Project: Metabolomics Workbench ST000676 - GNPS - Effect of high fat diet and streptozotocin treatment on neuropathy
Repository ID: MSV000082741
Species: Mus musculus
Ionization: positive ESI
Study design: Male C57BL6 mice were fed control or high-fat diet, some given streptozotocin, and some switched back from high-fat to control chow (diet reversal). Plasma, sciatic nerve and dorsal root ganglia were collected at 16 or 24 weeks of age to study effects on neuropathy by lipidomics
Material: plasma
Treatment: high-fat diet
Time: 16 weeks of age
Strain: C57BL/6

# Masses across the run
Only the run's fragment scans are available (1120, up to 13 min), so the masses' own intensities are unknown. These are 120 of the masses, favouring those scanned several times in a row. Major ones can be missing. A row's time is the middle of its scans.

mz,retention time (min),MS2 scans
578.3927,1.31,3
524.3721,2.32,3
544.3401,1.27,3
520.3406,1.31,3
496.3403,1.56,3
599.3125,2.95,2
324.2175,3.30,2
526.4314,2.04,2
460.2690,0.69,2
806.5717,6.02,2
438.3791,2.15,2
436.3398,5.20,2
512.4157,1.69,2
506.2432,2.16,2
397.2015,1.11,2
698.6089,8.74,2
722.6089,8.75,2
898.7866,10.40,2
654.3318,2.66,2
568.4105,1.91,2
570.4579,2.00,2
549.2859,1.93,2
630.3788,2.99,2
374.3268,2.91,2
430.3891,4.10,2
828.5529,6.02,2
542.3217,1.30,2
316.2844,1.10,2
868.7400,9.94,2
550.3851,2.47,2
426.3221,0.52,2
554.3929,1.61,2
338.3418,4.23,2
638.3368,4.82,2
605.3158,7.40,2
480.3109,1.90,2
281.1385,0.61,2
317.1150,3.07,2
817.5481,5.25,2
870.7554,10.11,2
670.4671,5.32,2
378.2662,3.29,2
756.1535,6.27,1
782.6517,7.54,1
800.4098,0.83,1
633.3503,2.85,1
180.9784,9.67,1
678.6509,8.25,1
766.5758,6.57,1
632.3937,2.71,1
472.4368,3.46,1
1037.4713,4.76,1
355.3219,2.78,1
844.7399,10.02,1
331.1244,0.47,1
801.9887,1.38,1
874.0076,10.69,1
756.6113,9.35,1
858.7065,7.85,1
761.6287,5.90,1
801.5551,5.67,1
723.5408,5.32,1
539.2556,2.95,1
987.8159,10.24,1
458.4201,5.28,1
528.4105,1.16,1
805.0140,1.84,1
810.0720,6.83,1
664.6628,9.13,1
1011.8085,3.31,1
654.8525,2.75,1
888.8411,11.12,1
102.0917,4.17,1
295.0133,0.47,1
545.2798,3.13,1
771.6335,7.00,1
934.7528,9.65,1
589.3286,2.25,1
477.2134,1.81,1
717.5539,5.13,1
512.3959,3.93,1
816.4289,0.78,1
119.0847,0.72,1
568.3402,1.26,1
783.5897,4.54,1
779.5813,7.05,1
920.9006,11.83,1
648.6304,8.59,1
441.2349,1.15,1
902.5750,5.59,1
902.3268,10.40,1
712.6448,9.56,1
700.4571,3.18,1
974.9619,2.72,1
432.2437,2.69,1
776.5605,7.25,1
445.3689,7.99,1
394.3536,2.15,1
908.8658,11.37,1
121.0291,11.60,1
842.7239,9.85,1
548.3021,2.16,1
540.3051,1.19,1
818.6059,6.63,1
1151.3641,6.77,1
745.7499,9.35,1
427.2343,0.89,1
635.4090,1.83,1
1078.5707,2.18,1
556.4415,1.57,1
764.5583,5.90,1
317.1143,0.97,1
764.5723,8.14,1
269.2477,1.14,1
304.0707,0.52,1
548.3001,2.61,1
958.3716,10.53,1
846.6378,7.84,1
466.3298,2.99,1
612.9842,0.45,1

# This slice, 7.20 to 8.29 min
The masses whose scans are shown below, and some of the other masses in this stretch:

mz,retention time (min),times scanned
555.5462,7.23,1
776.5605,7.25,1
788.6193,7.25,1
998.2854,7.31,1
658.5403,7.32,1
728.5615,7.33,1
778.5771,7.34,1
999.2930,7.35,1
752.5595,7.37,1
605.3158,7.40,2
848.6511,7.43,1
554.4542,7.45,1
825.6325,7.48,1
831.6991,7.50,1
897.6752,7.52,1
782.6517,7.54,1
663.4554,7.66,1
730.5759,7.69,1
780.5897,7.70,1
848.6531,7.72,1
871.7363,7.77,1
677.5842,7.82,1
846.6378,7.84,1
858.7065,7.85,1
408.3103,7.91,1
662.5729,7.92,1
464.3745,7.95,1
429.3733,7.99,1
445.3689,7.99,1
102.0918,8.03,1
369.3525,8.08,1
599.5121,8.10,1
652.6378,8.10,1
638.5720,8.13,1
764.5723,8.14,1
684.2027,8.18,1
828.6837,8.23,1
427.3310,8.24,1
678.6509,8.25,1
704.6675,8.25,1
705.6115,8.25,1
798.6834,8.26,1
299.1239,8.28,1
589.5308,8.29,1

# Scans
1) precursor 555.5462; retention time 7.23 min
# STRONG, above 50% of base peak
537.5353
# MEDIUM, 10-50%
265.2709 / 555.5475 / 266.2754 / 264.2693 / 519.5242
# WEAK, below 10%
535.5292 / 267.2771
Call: Mass differences fit H2O to 537.5353, 2 H2O to 519.5242. Ranked ion formulas (unconfirmed): C34H71N2O3+ 0.91. If right, neutral C34H70N2O3, [M+H]+. Assuming C34H71N2O3+: assigned ions: 537.5353 C34H69N2O2+, 519.5242 C34H67N2O+, 264.2693 C18H34N+.

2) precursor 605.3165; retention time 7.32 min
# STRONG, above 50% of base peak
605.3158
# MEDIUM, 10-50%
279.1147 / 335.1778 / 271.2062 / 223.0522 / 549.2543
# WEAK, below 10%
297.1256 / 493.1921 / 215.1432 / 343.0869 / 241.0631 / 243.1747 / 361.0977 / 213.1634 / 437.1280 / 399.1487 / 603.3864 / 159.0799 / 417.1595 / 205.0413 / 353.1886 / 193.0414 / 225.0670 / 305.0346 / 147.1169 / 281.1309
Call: Tentative: Bis (2,4-di-tert-butylphenyl) pentaerythritol diphosphite (C33H50O6P2, [M+H]+), CC(C)(C)c1ccc(OP2OCC3(CO2)COP(Oc2ccc(C(C)(C)C)cc2C(C)(C)C)OC3)c(C(C)(C)C)c1, or a close isomer.
Peak formulas, by exact mass: m/z 159.0799 C11H11O+; m/z 213.1634 C16H21+; m/z 215.1432 C15H19O+; m/z 223.0522 C11H12O3P+; m/z 243.1747 C17H23O+; m/z 271.2062 C19H27O+; m/z 279.1147 C15H20O3P+; m/z 335.1778 C19H28O3P+; m/z 605.3158 precursor

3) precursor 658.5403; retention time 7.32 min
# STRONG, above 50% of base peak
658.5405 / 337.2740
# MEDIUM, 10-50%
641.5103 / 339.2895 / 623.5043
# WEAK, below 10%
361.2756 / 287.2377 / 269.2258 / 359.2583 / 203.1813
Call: Ion formula probably C41H72NO5+.
Peak formulas, by exact mass: m/z 269.2258 C20H29+; m/z 287.2377 C20H31O+; m/z 337.2740 C21H37O3+; m/z 339.2895 C21H39O3+; m/z 359.2583 C23H35O3+; m/z 361.2756 C23H37O3+; m/z 623.5043 C41H67O4+; m/z 641.5103 C41H69O5+; m/z 658.5405 precursor

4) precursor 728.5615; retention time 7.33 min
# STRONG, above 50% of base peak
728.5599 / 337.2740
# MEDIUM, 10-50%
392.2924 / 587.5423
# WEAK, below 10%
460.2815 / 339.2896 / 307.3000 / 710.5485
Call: Tentatively the lipid PE O-36:3 (C41H78NO7P, [M+H]+). Estimated probability 0.52.
Peak formulas, by exact mass: m/z 307.3000 C21H39O+; m/z 337.2740 C21H37O3+; m/z 339.2896 C21H39O3+; m/z 460.2815 C23H43NO6P+; m/z 587.5423 C39H71O3+; m/z 710.5485 C41H77NO6P+; m/z 728.5599 precursor

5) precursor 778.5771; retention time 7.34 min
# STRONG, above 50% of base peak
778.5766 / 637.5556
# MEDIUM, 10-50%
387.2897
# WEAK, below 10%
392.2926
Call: Tentatively the lipid PE O-40:6 (C45H80NO7P, [M+H]+). Estimated probability 0.54.
Peak formulas, by exact mass: m/z 387.2897 C25H39O3+; m/z 637.5556 C43H73O3+; m/z 778.5766 precursor

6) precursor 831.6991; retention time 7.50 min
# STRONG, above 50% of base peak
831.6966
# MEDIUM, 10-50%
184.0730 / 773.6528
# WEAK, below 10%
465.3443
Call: Tentatively the lipid SM 42:1;O3 (C47H95N2O7P, [M+H]+). Estimated probability 0.53.
Peak formulas, by exact mass: m/z 184.0730 C5H15NO4P+; m/z 465.3443 C23H50N2O5P+; m/z 773.6528 C44H90N2O6P+; m/z 831.6966 precursor

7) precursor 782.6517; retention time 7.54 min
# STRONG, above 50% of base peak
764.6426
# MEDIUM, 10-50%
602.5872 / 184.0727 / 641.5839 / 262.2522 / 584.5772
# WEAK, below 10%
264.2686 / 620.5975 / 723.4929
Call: Mass differences fit H2O to 764.6426, C6H12O6 to 602.5872.

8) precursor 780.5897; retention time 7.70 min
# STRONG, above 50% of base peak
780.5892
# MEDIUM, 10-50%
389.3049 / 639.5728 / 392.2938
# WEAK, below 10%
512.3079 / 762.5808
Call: Tentatively the lipid PE O-40:5 (C45H82NO7P, [M+H]+). Estimated probability 0.52.
Peak formulas, by exact mass: m/z 389.3049 C25H41O3+; m/z 639.5728 C43H75O3+; m/z 762.5808 C45H81NO6P+; m/z 780.5892 precursor

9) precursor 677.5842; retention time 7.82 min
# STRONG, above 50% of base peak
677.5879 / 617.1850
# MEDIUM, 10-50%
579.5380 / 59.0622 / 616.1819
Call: Ion formula probably C41H77N2O5+. This ion alone may not settle the call.

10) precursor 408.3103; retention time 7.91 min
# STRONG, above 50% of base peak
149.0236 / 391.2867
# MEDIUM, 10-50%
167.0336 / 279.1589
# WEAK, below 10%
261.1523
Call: C24H42NO4+; most likely C24H38O4 as [M+NH4]+. No structure assigned. Estimated probability 0.87. Likely class: Benzene and substituted derivatives.
Peak formulas, by exact mass: m/z 149.0236 C8H5O3+; m/z 167.0336 C8H7O4+; m/z 279.1589 C16H23O4+; m/z 391.2867 C24H39O4+

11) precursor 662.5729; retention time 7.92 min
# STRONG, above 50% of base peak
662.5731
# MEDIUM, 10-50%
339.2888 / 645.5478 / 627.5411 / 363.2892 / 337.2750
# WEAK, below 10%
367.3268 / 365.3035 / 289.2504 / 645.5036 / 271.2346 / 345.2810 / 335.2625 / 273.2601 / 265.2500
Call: C41H76NO5+; most likely C41H72O5 as [M+NH4]+. No structure assigned. Estimated probability 0.98. Likely class: Glycerolipids.
Peak formulas, by exact mass: m/z 337.2750 C21H37O3+; m/z 339.2888 C21H39O3+; m/z 345.2810 C23H37O2+; m/z 363.2892 C23H39O3+; m/z 365.3035 C23H41O3+; m/z 645.5478 C41H73O5+; m/z 662.5731 precursor

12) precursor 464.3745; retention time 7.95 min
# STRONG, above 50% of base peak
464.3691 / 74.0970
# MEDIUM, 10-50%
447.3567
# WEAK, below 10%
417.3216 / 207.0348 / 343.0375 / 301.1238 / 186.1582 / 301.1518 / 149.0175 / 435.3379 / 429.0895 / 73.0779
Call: Fragments with one fitting formula: 74.0970 C4H12N+. Ranked ion formulas (unconfirmed): C28H50NO4+ 0.11.

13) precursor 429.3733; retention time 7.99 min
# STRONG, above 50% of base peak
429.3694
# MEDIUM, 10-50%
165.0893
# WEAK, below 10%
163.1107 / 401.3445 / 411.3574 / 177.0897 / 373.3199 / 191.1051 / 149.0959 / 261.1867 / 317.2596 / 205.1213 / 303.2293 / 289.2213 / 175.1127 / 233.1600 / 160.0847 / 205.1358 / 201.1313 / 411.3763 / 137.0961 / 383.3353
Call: Composition C29H49O2+; not identified further. A better scan would help confirm this.

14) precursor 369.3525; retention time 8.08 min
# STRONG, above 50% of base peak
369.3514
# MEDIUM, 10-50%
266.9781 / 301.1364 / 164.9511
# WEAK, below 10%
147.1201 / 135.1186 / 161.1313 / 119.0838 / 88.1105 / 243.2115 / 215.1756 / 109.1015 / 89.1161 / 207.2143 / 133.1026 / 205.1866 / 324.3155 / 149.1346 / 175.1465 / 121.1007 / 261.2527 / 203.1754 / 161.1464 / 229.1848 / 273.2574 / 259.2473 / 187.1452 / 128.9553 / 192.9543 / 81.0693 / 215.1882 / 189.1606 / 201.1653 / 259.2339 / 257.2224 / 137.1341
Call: Fragments with one fitting formula: 121.1007 C9H13+, 109.1015 C8H13+, 81.0693 C6H9+.

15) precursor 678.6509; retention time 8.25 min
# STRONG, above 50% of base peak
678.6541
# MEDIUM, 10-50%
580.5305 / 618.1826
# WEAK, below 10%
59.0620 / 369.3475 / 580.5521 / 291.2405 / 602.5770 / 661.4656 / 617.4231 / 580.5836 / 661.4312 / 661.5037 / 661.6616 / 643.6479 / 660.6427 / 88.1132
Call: Mass differences fit H2O to 660.6427. Fragments with one fitting formula: 88.1132 C5H14N+.

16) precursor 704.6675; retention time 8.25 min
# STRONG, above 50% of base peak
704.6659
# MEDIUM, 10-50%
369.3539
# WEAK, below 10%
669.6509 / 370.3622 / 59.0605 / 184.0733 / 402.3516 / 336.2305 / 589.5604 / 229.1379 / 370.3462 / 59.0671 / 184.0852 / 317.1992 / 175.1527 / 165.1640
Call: Fragments with one fitting formula: 165.1640 C12H21+, 59.0605 C2H7N2+.

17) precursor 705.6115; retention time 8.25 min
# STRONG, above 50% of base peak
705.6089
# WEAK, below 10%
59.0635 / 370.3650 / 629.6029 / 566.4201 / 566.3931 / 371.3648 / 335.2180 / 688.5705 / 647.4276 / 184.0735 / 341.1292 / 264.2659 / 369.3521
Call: Ion formula probably C43H81N2O5+. This ion alone may not settle the call.

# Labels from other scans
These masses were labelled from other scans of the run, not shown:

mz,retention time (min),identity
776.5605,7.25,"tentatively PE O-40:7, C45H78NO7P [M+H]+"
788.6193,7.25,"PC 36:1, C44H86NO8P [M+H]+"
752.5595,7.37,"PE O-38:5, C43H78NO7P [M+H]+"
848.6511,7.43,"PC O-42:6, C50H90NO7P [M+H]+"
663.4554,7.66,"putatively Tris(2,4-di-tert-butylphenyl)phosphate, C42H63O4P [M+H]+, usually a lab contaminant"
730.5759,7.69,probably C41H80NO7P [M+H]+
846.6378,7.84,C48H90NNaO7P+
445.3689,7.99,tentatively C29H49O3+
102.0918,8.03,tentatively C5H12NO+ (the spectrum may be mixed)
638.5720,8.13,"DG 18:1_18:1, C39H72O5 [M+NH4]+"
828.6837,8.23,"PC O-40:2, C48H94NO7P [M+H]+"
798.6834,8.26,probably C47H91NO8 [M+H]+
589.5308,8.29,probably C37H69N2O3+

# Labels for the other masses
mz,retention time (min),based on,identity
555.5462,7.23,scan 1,no label
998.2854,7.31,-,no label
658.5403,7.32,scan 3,tentatively C41H72NO5+
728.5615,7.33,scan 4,"tentatively PE O-36:3, C41H78NO7P [M+H]+"
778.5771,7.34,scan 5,"tentatively PE O-40:6, C45H80NO7P [M+H]+"
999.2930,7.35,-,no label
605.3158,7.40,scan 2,"tentatively Bis (2,4-di-tert-butylphenyl) pentaerythritol diphosphite or an isomer, C33H50O6P2 [M+H]+, usually a lab contaminant"
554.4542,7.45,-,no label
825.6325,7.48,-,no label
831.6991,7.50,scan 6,"tentatively SM 42:1;O3, C47H95N2O7P [M+H]+"
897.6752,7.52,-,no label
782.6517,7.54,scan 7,no label
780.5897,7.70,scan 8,"tentatively PE O-40:5, C45H82NO7P [M+H]+"
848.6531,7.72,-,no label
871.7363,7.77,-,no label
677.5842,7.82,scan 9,tentatively C41H77N2O5+
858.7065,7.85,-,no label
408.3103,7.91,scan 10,probably C24H38O4 [M+NH4]+
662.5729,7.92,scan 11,probably C41H72O5 [M+NH4]+
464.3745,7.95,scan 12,no label
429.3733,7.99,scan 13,probably C29H49O2+
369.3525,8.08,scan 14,no label
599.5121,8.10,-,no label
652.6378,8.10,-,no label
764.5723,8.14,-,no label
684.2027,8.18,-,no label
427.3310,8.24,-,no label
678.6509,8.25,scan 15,no label
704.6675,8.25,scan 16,no label
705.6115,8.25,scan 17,tentatively C43H81N2O5+
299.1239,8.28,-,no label